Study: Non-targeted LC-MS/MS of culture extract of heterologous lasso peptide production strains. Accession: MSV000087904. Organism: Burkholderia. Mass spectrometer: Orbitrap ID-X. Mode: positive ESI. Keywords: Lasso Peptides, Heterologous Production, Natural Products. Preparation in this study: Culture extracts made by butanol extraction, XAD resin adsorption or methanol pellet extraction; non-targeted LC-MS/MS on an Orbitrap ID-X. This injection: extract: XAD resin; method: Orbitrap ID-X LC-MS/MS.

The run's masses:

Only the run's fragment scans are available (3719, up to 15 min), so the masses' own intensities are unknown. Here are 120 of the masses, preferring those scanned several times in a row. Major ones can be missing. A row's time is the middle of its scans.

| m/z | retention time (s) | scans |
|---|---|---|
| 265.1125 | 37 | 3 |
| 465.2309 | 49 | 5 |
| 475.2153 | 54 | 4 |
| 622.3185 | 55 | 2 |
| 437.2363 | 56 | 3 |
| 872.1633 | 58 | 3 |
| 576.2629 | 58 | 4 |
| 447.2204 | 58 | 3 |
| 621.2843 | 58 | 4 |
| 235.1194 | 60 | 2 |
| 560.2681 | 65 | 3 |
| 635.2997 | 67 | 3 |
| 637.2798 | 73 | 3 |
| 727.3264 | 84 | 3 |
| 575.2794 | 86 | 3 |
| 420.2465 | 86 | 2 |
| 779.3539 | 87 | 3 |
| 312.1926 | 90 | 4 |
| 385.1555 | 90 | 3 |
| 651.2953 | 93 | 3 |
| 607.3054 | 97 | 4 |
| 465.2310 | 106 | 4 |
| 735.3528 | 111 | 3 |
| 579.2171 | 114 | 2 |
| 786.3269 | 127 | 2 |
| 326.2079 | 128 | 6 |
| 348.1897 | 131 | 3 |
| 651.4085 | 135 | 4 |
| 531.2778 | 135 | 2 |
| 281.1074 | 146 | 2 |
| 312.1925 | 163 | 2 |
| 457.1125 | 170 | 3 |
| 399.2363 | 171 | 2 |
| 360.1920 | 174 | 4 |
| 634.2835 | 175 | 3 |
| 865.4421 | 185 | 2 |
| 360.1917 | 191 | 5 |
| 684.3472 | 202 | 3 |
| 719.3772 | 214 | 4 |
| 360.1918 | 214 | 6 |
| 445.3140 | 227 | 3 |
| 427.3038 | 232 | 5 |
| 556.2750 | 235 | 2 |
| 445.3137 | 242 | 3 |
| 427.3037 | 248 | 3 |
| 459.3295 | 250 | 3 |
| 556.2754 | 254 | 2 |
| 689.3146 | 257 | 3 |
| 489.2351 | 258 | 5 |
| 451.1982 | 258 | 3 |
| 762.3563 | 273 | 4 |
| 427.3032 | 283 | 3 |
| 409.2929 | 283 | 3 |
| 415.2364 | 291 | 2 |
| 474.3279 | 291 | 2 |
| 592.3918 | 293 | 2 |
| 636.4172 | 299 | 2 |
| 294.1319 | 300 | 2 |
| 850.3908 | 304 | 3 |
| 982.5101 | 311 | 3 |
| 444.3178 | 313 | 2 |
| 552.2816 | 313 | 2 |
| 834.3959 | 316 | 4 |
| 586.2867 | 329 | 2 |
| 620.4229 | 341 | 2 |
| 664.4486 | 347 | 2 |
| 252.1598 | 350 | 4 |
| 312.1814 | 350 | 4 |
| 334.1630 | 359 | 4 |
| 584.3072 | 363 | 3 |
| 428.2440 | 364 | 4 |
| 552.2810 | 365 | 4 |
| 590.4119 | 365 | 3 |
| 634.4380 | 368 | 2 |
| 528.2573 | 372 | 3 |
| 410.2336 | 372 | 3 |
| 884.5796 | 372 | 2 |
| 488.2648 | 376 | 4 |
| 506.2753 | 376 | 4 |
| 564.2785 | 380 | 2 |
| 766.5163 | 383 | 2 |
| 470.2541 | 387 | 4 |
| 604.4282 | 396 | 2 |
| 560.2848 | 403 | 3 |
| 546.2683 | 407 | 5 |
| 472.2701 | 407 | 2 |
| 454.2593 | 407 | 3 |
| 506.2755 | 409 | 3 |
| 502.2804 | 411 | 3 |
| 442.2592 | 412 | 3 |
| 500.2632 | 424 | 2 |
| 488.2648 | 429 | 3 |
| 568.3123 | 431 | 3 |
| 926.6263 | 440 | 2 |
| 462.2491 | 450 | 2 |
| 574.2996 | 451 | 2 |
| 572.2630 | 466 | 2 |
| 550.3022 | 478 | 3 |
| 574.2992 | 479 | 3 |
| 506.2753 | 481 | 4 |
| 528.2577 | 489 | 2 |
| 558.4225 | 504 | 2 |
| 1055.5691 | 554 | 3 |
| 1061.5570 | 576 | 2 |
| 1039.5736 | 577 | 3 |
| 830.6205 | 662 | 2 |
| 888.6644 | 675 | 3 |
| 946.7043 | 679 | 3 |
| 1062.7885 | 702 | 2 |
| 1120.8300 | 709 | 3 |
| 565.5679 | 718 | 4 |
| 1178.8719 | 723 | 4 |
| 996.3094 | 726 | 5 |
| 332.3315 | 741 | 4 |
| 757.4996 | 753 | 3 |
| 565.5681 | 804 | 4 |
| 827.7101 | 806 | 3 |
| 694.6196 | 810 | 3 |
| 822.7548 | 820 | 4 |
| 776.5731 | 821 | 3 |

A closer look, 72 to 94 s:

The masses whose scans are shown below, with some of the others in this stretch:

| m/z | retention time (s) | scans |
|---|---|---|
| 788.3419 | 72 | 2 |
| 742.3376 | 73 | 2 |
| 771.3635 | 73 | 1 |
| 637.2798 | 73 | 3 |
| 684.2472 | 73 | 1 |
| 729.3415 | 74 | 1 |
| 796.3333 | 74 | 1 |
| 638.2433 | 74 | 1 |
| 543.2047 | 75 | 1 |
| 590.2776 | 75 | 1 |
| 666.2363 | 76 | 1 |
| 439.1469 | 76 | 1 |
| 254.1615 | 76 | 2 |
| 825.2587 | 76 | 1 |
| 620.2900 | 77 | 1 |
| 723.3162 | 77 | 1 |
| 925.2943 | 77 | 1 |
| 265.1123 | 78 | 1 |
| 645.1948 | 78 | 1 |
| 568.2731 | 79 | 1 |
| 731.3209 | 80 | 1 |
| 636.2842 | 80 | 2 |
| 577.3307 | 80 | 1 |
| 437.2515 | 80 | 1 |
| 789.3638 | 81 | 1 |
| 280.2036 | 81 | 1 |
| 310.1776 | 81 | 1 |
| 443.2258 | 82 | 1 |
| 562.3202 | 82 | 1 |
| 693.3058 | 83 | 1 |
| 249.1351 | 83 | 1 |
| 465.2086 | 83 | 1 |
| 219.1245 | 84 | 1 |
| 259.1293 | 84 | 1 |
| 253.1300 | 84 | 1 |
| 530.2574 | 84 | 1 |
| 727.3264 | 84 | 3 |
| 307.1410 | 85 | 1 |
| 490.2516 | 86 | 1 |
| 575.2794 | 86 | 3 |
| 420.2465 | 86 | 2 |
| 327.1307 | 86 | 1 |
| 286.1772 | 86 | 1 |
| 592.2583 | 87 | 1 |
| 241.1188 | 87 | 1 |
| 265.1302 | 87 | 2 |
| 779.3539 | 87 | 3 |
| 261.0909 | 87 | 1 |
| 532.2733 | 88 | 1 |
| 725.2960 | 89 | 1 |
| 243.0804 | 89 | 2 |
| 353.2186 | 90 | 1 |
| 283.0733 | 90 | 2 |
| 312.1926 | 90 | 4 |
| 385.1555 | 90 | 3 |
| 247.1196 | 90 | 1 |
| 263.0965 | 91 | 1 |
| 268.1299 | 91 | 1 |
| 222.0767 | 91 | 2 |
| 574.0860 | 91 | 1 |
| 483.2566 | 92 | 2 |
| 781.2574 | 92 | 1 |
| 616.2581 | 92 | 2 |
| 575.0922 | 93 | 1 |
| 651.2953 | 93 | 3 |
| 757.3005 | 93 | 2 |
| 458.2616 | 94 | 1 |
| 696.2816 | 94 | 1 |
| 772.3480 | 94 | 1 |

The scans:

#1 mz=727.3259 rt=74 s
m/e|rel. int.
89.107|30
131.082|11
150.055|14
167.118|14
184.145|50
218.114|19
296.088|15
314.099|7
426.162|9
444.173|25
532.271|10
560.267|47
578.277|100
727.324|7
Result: Tentative formulas, best first: C29H51N4O17+, score 0.22. Small ions: 167.118 C9H15N2O+, 131.082 C5H11N2O2+, 89.107 C4H13N2+.

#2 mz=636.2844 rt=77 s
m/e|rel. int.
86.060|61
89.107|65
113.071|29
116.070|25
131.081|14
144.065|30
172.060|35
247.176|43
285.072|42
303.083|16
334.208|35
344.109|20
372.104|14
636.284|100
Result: Small ions: 144.065 C6H10NO3+, 131.081 C5H11N2O2+, 116.070 C5H10NO2+, 113.071 C5H9N2O+, 89.107 C4H13N2+, 86.060 C4H8NO+.

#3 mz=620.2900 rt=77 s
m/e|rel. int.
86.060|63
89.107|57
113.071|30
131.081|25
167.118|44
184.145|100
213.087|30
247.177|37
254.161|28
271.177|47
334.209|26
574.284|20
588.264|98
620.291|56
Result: Tentative formulas, best first: C24H42N7O12+, score 0.25. Neutral losses: CH4O to 588.264, CH2O2 to 574.284. Small ions: 167.118 C9H15N2O+, 131.081 C5H11N2O2+, 113.071 C5H9N2O+, 89.107 C4H13N2+, 86.060 C4H8NO+.

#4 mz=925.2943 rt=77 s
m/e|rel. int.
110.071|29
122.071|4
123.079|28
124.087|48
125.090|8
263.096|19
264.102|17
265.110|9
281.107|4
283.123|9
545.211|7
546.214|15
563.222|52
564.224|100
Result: Small ions: 124.087 C6H10N3+, 110.071 C5H8N3+.

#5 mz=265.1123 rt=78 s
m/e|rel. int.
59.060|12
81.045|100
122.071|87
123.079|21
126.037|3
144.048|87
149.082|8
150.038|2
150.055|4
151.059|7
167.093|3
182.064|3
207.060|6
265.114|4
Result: Ion formula probably C12H17N4OS+.
Peak formulas, by exact mass: m/z 265.114 C12H17N4OS+ precursor; m/z 207.060 C10H11N2OS+; m/z 151.059 C9H11S+; m/z 149.082 C7H9N4+; m/z 144.048 C6H10NOS+; m/z 123.079 C6H9N3+•; m/z 122.071 C6H8N3+; m/z 81.045 C4H5N2+; m/z 59.060 C2H7N2+

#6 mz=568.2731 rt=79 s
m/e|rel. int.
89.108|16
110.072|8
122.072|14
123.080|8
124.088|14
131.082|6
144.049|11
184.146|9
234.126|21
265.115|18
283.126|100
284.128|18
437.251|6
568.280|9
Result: C24H38N7O9+; most likely C24H37N7O9 as [M+H]+. No structure assigned. Class: Polypeptides. A better scan would help confirm this.
Peak formulas, by exact mass: m/z 283.126 C8H19N4O7+; m/z 265.115 C8H17N4O6+; m/z 234.126 C14H18O3+•; m/z 131.082 C5H11N2O2+; m/z 124.088 C6H10N3+; m/z 123.080 C8H11O+; m/z 122.072 C6H8N3+; m/z 110.072 C5H8N3+; m/z 89.108 C4H13N2+

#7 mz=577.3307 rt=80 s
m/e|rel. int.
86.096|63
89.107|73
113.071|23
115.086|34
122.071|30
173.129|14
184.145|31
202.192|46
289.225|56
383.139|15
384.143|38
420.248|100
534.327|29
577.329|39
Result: Small ions: 122.071 C6H8N3+, 115.086 C5H11N2O+, 113.071 C5H9N2O+, 89.107 C4H13N2+, 86.096 C5H12N+.

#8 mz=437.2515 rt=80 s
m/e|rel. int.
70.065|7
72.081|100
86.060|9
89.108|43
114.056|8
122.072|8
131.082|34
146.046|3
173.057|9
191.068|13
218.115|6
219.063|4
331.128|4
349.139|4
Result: Ion formula probably C20H33N6O5+. Another ion of the same compound would help confirm this.
Peak formulas, by exact mass: m/z 219.063 C8H7N6O2+; m/z 191.068 C7H7N6O+; m/z 173.057 C7H5N6+; m/z 131.082 C5H11N2O2+; m/z 122.072 C6H8N3+; m/z 114.056 C5H8NO2+; m/z 89.108 C4H13N2+; m/z 86.060 C4H8NO+; m/z 72.081 C4H10N+; m/z 70.065 C4H8N+

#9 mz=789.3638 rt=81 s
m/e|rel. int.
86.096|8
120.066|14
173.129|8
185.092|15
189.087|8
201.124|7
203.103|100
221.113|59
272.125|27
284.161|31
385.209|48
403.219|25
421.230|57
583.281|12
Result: Small ions: 173.129 C8H17N2O2+, 120.066 C4H10NO3+, 86.096 C5H12N+.

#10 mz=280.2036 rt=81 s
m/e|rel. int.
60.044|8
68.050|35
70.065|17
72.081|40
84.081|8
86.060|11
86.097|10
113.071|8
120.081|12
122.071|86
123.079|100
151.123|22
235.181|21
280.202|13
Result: Neutral losses: CH3NO to 235.181. Small ions: 151.123 C9H15N2+, 122.071 C6H8N3+, 120.081 C8H10N+, 113.071 C5H9N2O+, 86.097 C5H12N+, 86.060 C4H8NO+, 84.081 C5H10N+, 72.081 C4H10N+, 70.065 C4H8N+, 68.050 C4H6N+, 60.044 C2H6NO+.

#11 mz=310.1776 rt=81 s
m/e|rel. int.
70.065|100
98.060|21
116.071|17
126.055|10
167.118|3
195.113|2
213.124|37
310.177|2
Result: Likely Pro-Pro-Pro, O=C(O)C1CCCN1C(=O)C1CCCN1C(=O)C1CCCN1 or a close isomer (C15H23N3O4, [M+H]+). Class: Polypeptides.
Peak formulas, by exact mass: m/z 310.177 C15H24N3O4+ precursor; m/z 213.124 C10H17N2O3+; m/z 126.055 C6H8NO2+; m/z 116.071 C5H10NO2+; m/z 98.060 C5H8NO+; m/z 70.065 C4H8N+

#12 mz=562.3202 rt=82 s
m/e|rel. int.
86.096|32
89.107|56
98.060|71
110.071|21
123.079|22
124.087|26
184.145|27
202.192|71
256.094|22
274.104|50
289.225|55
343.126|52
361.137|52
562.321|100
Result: Small ions: 124.087 C6H10N3+, 110.071 C5H8N3+, 98.060 C5H8NO+, 89.107 C4H13N2+, 86.096 C5H12N+.

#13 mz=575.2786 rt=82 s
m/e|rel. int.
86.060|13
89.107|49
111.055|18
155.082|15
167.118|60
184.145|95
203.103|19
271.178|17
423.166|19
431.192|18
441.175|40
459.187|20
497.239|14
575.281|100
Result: Ion formula probably C22H39N8O10+. A better scan would help confirm this.
Peak formulas, by exact mass: m/z 575.281 C22H39N8O10+ precursor; m/z 184.145 C9H18N3O+; m/z 167.118 C9H15N2O+; m/z 155.082 C7H11N2O2+; m/z 111.055 C5H7N2O+; m/z 89.107 C4H13N2+; m/z 86.060 C4H8NO+

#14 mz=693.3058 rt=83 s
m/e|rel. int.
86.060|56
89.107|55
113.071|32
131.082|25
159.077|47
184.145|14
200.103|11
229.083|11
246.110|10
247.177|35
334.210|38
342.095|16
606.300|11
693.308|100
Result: Small ions: 159.077 C6H11N2O3+, 131.082 C5H11N2O2+, 113.071 C5H9N2O+, 89.107 C4H13N2+, 86.060 C4H8NO+.

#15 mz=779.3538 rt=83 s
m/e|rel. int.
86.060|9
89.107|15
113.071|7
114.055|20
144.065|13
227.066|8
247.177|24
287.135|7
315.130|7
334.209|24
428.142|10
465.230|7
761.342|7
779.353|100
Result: Neutral losses: H2O to 761.342. Small ions: 144.065 C6H10NO3+, 114.055 C5H8NO2+, 113.071 C5H9N2O+, 89.107 C4H13N2+, 86.060 C4H8NO+.

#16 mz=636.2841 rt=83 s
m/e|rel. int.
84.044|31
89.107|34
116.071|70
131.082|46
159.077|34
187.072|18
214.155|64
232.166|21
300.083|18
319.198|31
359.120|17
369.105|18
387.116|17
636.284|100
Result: Ion formula probably C24H42N7O13+.
Peak formulas, by exact mass: m/z 636.284 C24H42N7O13+ precursor; m/z 387.116 C14H19N4O9+; m/z 369.105 C14H17N4O8+; m/z 359.120 C13H19N4O8+; m/z 319.198 C13H27N4O5+; m/z 232.166 C10H22N3O3+; m/z 214.155 C10H20N3O2+; m/z 187.072 C7H11N2O4+; m/z 159.077 C6H11N2O3+; m/z 131.082 C5H11N2O2+; m/z 116.071 C5H10NO2+; m/z 89.107 C4H13N2+; m/z 84.044 C4H6NO+

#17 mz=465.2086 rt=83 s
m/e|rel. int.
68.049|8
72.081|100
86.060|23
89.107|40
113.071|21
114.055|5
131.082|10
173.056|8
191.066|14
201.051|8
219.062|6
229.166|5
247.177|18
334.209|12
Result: Ion formula probably C18H30N6NaO7+. Another ion of the same compound would help confirm this.
Peak formulas, by exact mass: m/z 247.177 C10H23N4O3+; m/z 229.166 C10H21N4O2+; m/z 219.062 C7H11N2O6+; m/z 201.051 C7H9N2O5+; m/z 191.066 C6H11N2O5+; m/z 173.056 C6H9N2O4+; m/z 131.082 C5H11N2O2+; m/z 114.055 C5H8NO2+; m/z 113.071 C5H9N2O+; m/z 89.107 C4H13N2+; m/z 86.060 C4H8NO+; m/z 72.081 C4H10N+; m/z 68.049 C4H6N+

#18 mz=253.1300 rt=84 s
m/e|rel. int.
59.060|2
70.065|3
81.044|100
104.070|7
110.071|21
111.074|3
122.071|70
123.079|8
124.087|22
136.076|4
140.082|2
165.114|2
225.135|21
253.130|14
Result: Ion formula probably C11H17N4O3+.
Peak formulas, by exact mass: m/z 253.130 C11H17N4O3+ precursor; m/z 225.135 C10H17N4O2+; m/z 124.087 C6H10N3+; m/z 122.071 C6H8N3+; m/z 110.071 C5H8N3+; m/z 104.070 C4H10NO2+; m/z 81.044 C4H5N2+

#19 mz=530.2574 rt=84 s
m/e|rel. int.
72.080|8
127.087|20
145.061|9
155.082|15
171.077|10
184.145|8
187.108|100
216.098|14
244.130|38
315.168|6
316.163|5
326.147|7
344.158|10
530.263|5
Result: C21H36N7O9+; most likely C21H35N7O9 as [M+H]+. No structure assigned. A better scan would help confirm this.
Peak formulas, by exact mass: m/z 530.263 C21H36N7O9+ precursor; m/z 344.158 C13H22N5O6+; m/z 326.147 C13H20N5O5+; m/z 216.098 C8H14N3O4+; m/z 187.108 C8H15N2O3+; m/z 184.145 C9H18N3O+; m/z 171.077 C7H11N2O3+; m/z 155.082 C7H11N2O2+; m/z 145.061 C5H9N2O3+; m/z 127.087 C6H11N2O+; m/z 72.080 C4H10N+

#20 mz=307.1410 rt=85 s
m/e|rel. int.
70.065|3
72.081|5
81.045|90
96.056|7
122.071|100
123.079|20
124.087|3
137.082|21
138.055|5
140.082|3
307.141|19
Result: Tentative formulas, best first: C14H19N4O4+, score 0.84. Top candidate: [M+H]+ of C14H18N4O4. If C14H19N4O4+: fragments: 138.055 C7H8NO2+, 137.082 C6H9N4+, 122.071 C6H8N3+, 96.056 C4H6N3+, 81.045 C4H5N2+, 72.081 C4H10N+.

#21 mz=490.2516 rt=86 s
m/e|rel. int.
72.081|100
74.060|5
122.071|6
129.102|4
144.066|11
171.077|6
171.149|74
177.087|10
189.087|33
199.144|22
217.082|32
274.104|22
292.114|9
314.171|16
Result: Ion formula probably C20H36N5O9+.
Structure candidates for C20H35N5O9 [M+H]+, most likely first: CC(NC(=O)C(CC(=O)O)NC(=O)C(CO)NC(=O)C(NC(=O)C(N)C(C)C)C(C)C)C(=O)O (in silico) (0.09); CC(C)C(N)C(=O)NC(CC(=O)O)C(=O)NC(C(=O)NCC(=O)NC(C(=O)O)C(C)C)C(C)O (in silico) (0.05); none of these (0.86)
Peak formulas, by exact mass: m/z 314.171 C14H24N3O5+; m/z 292.114 C10H18N3O7+; m/z 274.104 C10H16N3O6+; m/z 217.082 C8H13N2O5+; m/z 199.144 C10H19N2O2+; m/z 189.087 C7H13N2O4+; m/z 177.087 C6H13N2O4+; m/z 171.149 C9H19N2O+; m/z 171.077 C7H11N2O3+; m/z 144.066 C6H10NO3+; m/z 129.102 C6H13N2O+; m/z 122.071 C6H8N3+; m/z 74.060 C3H8NO+; m/z 72.081 C4H10N+

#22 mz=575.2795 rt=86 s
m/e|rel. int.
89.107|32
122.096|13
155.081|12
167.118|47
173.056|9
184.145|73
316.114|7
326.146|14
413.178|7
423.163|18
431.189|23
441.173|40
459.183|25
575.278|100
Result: C22H39N8O10+; most likely C22H38N8O10 as [M+H]+. No structure assigned. A better scan would help confirm this.
Peak formulas, by exact mass: m/z 575.278 C22H39N8O10+ precursor; m/z 459.183 C17H27N6O9+; m/z 441.173 C17H25N6O8+; m/z 431.189 C16H27N6O8+; m/z 423.163 C19H25N3O8+•; m/z 413.178 C16H25N6O7+; m/z 184.145 C9H18N3O+; m/z 173.056 C6H9N2O4+; m/z 167.118 C9H15N2O+; m/z 155.081 C7H11N2O2+; m/z 122.096 C8H12N+; m/z 89.107 C4H13N2+

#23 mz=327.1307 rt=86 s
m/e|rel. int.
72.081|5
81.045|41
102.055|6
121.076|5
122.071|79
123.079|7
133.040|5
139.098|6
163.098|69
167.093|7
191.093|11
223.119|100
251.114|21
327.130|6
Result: Tentative formulas, best first: C13H19N4O6+, score 0.45. Small ions: 167.093 C7H11N4O+, 163.098 C8H11N4+, 139.098 C6H11N4+, 122.071 C6H8N3+, 102.055 C4H8NO2+, 81.045 C4H5N2+, 72.081 C4H10N+.

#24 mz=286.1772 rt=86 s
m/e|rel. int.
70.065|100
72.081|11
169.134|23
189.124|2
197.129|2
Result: Tentatively Pro-Val-Ala, CC(NC(=O)C(NC(=O)C1CCCN1)C(C)C)C(=O)O or a related isomer (C13H23N3O4, [M+H]+). Class: Carboxylic acids and derivatives.
Peak formulas, by exact mass: m/z 169.134 C9H17N2O+; m/z 72.081 C4H10N+; m/z 70.065 C4H8N+

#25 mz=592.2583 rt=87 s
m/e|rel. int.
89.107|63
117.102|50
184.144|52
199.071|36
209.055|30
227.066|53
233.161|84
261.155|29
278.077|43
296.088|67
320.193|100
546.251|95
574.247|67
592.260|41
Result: Neutral losses: H2O to 574.247, CH2O2 to 546.251. Small ions: 117.102 C5H13N2O+, 89.107 C4H13N2+.

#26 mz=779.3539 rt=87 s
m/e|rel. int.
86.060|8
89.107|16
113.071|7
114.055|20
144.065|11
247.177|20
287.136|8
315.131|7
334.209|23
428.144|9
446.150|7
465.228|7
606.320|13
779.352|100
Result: Small ions: 144.065 C6H10NO3+, 114.055 C5H8NO2+, 113.071 C5H9N2O+, 89.107 C4H13N2+, 86.060 C4H8NO+.

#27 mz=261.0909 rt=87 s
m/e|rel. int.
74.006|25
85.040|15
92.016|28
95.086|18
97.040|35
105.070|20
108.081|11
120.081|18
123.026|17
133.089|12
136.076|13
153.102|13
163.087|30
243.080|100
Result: Tentatively Biotin sulfoxide, O=C(O)CCCCC1C2NC(=O)NC2C[S+]1[O-] or a related isomer (C10H16N2O4S, [M+H]+). Class: Biotin and derivatives.
Structure candidates for C10H16N2O4S [M+H]+, most likely first: Biotin sulfoxide, O=C(O)CCCCC1C2NC(=O)NC2C[S+]1[O-] (0.35); none of these (0.65)
Peak formulas, by exact mass: m/z 243.080 C10H15N2O3S+; m/z 163.087 C9H11N2O+; m/z 153.102 C8H13N2O+; m/z 136.076 C8H10NO+; m/z 123.026 C7H7S+; m/z 120.081 C8H10N+; m/z 108.081 C7H10N+; m/z 105.070 C8H9+; m/z 97.040 C4H5N2O+; m/z 95.086 C7H11+; m/z 92.016 C2H6NOS+; m/z 85.040 C3H5N2O+; m/z 74.006 C2H4NS+

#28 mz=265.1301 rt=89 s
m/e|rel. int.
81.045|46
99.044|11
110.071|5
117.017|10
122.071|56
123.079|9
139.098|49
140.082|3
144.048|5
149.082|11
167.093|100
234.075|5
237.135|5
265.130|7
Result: C12H17N4O3+; most likely C12H16N4O3 as [M+H]+. No structure assigned.
Peak formulas, by exact mass: m/z 265.130 C12H17N4O3+ precursor; m/z 237.135 C11H17N4O2+; m/z 167.093 C7H11N4O+; m/z 149.082 C7H9N4+; m/z 139.098 C6H11N4+; m/z 122.071 C6H8N3+; m/z 110.071 C5H8N3+; m/z 99.044 C5H7O2+; m/z 81.045 C4H5N2+

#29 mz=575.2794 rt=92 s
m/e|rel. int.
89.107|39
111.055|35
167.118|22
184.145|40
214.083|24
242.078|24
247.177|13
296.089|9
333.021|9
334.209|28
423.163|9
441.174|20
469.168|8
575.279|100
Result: C22H39N8O10+; most likely C22H38N8O10 as [M+H]+. No structure assigned.
Peak formulas, by exact mass: m/z 575.279 C22H39N8O10+ precursor; m/z 423.163 C19H25N3O8+•; m/z 334.209 C13H28N5O5+; m/z 247.177 C10H23N4O3+; m/z 214.083 C8H12N3O4+; m/z 184.145 C9H18N3O+; m/z 167.118 C9H15N2O+; m/z 111.055 C5H7N2O+; m/z 89.107 C4H13N2+

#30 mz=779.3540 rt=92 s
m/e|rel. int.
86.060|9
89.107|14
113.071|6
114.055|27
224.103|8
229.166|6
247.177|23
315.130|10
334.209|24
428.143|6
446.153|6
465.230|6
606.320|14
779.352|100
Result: Small ions: 114.055 C5H8NO2+, 113.071 C5H9N2O+, 89.107 C4H13N2+, 86.060 C4H8NO+.

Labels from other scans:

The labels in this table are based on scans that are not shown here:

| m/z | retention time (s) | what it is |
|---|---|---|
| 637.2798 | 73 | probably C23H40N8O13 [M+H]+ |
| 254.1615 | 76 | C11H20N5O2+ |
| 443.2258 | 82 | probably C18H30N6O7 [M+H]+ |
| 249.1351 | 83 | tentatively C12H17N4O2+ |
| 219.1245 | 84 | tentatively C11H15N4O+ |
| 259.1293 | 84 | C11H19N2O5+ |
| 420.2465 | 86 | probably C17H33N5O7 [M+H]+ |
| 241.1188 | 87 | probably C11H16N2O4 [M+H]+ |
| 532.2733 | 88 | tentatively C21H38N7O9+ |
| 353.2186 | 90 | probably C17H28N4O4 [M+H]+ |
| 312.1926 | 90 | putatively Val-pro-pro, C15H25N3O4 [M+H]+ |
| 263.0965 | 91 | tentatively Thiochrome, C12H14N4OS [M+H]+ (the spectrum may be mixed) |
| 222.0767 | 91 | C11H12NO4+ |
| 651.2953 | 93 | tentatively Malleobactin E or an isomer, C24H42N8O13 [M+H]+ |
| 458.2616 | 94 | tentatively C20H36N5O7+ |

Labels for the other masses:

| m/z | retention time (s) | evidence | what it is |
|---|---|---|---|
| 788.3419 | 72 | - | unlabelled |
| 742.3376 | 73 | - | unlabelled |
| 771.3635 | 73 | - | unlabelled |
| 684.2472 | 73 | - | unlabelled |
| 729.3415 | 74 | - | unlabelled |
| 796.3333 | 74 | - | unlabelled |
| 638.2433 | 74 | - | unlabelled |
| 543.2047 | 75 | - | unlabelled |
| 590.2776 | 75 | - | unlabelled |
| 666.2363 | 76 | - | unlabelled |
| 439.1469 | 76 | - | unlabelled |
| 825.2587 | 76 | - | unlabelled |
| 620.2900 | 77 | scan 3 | unlabelled |
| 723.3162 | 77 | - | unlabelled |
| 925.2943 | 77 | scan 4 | unlabelled |
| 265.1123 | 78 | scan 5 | tentatively C12H17N4OS+ |
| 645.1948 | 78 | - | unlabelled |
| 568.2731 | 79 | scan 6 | probably C24H37N7O9 [M+H]+ |
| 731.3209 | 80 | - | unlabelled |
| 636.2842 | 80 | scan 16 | tentatively C24H42N7O13+ |
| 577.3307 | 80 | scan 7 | unlabelled |
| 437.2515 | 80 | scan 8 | tentatively C20H33N6O5+ |
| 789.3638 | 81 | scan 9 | unlabelled |
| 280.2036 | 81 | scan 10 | unlabelled |
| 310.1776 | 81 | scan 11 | likely Pro-Pro-Pro or an isomer, C15H23N3O4 [M+H]+ |
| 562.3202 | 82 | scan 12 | unlabelled |
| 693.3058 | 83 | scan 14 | unlabelled |
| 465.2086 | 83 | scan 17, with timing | probably [M+Na]+ of the molecule that gives 443.2258 (C18H30N6O7) |
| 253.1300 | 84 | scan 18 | tentatively C11H17N4O3+ |
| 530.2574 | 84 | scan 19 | probably C21H35N7O9 [M+H]+ |
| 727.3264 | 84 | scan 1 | unlabelled |
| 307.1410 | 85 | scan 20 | unlabelled |
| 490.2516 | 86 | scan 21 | tentatively C20H36N5O9+ |
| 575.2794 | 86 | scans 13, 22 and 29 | probably C22H38N8O10 [M+H]+ |
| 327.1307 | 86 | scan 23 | unlabelled |
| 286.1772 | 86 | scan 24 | tentatively Pro-Val-Ala or an isomer, C13H23N3O4 [M+H]+ |
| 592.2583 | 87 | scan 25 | unlabelled |
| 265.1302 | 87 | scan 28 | probably C12H16N4O3 [M+H]+ |
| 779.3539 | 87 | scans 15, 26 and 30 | unlabelled |
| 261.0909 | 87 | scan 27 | tentatively Biotin sulfoxide or an isomer, C10H16N2O4S [M+H]+ |
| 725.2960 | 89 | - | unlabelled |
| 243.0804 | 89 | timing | probably [M+H-H2O]+ of the molecule that gives 261.0909 (tentatively Biotin sulfoxide or an isomer) |
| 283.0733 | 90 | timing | probably [M+Na]+ of the molecule that gives 261.0909 (tentatively Biotin sulfoxide or an isomer) |
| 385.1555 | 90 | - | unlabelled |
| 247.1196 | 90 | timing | probably [M+H-H2O]+ of the molecule that gives 265.1302 (C12H16N4O3) |
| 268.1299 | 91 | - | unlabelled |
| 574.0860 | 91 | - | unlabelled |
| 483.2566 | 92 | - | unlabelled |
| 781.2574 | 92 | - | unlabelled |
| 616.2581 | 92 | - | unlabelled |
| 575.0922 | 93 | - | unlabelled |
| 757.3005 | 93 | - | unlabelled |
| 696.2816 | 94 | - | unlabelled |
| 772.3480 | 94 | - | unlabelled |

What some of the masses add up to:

- At 82 s, 2 masses probably come from one molecule, C18H30N6O7: 443.2258 [M+H]+ and 465.2086 [M+Na]+.
- At 87 s, 2 masses probably come from one molecule, C12H16N4O3: 265.1302 [M+H]+ and 247.1196 [M+H-H2O]+.
- At 87 s, 3 masses probably come from one molecule, tentatively Biotin sulfoxide or an isomer (C10H16N2O4S): 261.0909 [M+H]+, 283.0733 [M+Na]+ and 243.0804 [M+H-H2O]+.